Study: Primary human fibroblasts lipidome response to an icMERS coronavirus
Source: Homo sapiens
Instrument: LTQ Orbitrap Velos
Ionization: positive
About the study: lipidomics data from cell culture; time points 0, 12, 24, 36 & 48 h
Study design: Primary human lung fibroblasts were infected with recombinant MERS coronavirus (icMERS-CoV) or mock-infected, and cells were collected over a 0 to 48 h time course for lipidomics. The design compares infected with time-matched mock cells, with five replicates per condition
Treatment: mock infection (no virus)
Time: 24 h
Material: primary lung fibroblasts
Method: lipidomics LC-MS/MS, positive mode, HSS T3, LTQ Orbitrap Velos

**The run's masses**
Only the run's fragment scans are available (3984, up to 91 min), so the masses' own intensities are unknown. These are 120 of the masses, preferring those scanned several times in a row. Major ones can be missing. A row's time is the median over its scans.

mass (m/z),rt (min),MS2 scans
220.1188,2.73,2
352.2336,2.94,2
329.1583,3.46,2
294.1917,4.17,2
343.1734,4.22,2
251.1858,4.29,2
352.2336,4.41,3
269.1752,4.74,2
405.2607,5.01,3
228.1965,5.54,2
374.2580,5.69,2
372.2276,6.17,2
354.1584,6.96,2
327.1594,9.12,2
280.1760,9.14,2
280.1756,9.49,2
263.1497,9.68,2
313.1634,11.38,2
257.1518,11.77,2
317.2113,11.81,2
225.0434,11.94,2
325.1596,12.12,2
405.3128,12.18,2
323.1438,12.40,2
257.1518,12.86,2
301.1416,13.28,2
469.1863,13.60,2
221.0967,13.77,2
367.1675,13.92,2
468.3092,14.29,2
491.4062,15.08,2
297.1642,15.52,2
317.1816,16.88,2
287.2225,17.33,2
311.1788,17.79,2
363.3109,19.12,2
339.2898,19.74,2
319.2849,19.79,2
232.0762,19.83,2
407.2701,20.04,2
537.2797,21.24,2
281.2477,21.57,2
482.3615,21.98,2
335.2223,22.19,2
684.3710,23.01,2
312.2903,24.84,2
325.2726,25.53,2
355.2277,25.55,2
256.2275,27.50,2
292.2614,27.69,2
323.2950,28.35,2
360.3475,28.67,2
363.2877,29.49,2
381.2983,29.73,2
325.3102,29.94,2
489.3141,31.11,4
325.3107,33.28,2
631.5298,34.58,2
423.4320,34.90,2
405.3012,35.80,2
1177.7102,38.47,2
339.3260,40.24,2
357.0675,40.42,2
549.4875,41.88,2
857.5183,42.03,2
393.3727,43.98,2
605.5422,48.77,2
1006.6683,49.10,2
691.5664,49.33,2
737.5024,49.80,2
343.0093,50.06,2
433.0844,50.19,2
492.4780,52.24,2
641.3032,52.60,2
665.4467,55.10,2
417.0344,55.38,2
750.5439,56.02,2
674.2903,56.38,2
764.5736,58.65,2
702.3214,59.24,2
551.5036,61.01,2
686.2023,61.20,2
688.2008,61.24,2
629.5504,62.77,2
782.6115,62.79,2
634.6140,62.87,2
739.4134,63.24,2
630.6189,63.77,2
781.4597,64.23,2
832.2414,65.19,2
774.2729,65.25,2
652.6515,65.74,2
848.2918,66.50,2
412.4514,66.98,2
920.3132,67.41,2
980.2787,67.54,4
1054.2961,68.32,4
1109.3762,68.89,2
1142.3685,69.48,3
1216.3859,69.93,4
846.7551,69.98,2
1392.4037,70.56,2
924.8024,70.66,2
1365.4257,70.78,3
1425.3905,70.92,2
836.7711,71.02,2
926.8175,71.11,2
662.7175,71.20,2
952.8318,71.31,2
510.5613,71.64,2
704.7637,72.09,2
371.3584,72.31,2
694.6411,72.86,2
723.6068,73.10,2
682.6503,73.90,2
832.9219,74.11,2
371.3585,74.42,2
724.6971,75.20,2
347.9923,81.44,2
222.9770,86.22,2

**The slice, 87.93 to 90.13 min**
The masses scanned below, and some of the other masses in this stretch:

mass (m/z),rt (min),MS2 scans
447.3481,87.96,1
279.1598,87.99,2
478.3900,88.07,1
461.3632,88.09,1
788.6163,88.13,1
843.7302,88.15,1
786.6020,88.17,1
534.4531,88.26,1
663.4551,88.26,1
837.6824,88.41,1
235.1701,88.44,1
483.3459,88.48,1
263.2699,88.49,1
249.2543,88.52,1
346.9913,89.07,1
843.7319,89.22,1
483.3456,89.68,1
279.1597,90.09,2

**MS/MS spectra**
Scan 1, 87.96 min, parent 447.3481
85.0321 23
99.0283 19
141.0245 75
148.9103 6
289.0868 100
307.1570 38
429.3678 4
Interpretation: Best ion formula, uncertain: C28H47O4+. A better scan would help confirm this. Some main peaks are unassigned, so the spectrum may be mixed.

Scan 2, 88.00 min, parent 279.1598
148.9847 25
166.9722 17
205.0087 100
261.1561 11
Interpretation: The ion is C16H23O4+. A better scan would help confirm this. Some main peaks are unassigned, so the spectrum may be mixed.

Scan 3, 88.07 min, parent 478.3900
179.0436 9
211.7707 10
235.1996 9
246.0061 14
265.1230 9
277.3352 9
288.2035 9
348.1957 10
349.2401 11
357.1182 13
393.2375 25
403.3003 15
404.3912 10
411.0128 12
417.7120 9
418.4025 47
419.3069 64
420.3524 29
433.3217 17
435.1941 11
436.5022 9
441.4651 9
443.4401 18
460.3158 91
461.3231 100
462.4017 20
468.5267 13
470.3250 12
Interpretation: Best ion formula, uncertain: C29H52NO4+. A better scan would help confirm this. Some main peaks are unassigned, so the spectrum may be mixed.

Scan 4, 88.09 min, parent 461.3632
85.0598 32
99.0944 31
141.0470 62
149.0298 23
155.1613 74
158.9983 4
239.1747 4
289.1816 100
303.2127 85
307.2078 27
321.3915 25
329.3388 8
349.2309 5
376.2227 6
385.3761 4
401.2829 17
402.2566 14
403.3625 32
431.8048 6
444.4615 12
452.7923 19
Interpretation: The ion is C29H49O4+. A better scan would help confirm this. Some main peaks are unassigned, so the spectrum may be mixed.

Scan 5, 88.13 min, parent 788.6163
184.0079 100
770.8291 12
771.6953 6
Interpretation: Best ion formula, uncertain: C44H87NO8P+. Confidence 0.75.

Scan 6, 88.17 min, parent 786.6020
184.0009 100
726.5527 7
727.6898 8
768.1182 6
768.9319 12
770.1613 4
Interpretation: Best ion formula, uncertain: C44H85NO8P+. Confidence 0.86.
Fragment ions: 184.0009 C3H7NO6P+

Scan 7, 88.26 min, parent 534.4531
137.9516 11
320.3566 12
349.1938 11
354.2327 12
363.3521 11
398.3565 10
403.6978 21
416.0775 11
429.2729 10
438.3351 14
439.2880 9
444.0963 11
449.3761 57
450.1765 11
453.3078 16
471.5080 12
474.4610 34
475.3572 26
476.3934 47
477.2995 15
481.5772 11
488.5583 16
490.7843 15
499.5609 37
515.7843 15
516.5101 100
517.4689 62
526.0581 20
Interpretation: Best ion formula, uncertain: C33H60NO4+.

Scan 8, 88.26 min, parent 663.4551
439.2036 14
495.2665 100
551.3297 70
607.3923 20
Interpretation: [M+H]+ of C42H63O4P, probably Tris(2,4-di-tert-butylphenyl)phosphate, CC(C)(C)c1ccc(OP(=O)(Oc2ccc(C(C)(C)C)cc2C(C)(C)C)Oc2ccc(C(C)(C)C)cc2C(C)(C)C)c(C(C)(C)C)c1. Confidence 0.80.
Fragment ions: 607.3923 C38H56O4P+ (C4H8 lost); 551.3297 C34H48O4P+; 495.2665 C30H40O4P+; 439.2036 C26H32O4P+
Structure candidates for C42H63O4P [M+H]+, most likely first: Tris(2,4-di-tert-butylphenyl)phosphate, CC(C)(C)c1ccc(OP(=O)(Oc2ccc(C(C)(C)C)cc2C(C)(C)C)Oc2ccc(C(C)(C)C)cc2C(C)(C)C)c(C(C)(C)C)c1 (80%); tris(3,5-ditert-butylphenyl) phosphate, CC(C)(C)c1cc(OP(=O)(Oc2cc(C(C)(C)C)cc(C(C)(C)C)c2)Oc2cc(C(C)(C)C)cc(C(C)(C)C)c2)cc(C(C)(C)C)c1 (4%); other (16%)

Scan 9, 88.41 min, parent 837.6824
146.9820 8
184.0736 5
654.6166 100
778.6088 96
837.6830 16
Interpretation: Probably SM 42:1;O2, C47H95N2O6P, as [M+Na]+. Confidence 0.80.
Fragment ions: 837.6830 precursor; 778.6088 C44H86NNaO6P+ (C3H9N lost); 146.9820 C2H5NaO4P+

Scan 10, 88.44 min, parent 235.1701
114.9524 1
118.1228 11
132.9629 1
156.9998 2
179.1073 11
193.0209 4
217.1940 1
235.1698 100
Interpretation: Losses from the precursor: C4H8 to 179.1073.

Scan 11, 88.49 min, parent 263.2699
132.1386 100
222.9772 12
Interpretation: Best ion formula, uncertain: C14H35N2O2+. Confidence 0.81.
Fragment ions: 132.1386 C7H18NO+

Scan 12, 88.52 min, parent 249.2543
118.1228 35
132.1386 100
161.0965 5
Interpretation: By mass alone: 132.1386 C7H18NO+, 118.1228 C6H16NO+.

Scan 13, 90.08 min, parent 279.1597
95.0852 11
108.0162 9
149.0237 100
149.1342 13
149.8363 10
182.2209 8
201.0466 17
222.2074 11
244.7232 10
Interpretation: C16H23O4+; most likely C16H22O4 as [M+H]+. No structure assigned. Confidence 0.96.
Fragment ions: 149.0237 C8H5O3+; 95.0852 C7H11+

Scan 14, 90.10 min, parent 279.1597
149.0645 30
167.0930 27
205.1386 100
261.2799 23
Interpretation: The ion is C16H23O4+. A better scan would help confirm this. Some main peaks are unassigned, so the spectrum may be mixed.

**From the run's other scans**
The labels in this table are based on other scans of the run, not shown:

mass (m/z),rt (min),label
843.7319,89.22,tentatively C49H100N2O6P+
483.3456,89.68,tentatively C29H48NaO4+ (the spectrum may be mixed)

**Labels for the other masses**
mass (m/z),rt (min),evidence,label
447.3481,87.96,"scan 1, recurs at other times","tentatively C28H47O4+ (the spectrum may be mixed) (perhaps background, or a peak's tail)"
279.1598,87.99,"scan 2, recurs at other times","probably C16H23O4+ (the spectrum may be mixed) (perhaps background, or a peak's tail)"
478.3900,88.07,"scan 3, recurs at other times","tentatively C29H52NO4+ (the spectrum may be mixed) (perhaps background, or a peak's tail)"
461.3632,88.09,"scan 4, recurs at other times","probably C29H49O4+ (the spectrum may be mixed) (perhaps background, or a peak's tail)"
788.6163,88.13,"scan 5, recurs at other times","tentatively C44H87NO8P+ (perhaps background, or a peak's tail)"
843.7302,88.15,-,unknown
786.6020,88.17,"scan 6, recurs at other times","tentatively C44H85NO8P+ (perhaps background, or a peak's tail)"
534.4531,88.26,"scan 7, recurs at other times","tentatively C33H60NO4+ (perhaps background, or a peak's tail)"
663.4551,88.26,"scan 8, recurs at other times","likely Tris(2,4-di-tert-butylphenyl)phosphate, C42H63O4P [M+H]+, usually a lab contaminant (perhaps background, or a peak's tail)"
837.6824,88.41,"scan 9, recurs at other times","likely SM 42:1;O2, C47H95N2O6P [M+Na]+ (perhaps background, or a peak's tail)"
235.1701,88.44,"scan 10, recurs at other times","unknown (perhaps background, or a peak's tail)"
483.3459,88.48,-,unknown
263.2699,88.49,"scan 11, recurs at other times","tentatively C14H35N2O2+ (perhaps background, or a peak's tail)"
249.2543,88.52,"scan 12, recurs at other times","unknown (perhaps background, or a peak's tail)"
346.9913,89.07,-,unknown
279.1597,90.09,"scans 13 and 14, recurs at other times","probably C16H22O4 [M+H]+ (perhaps background, or a peak's tail)"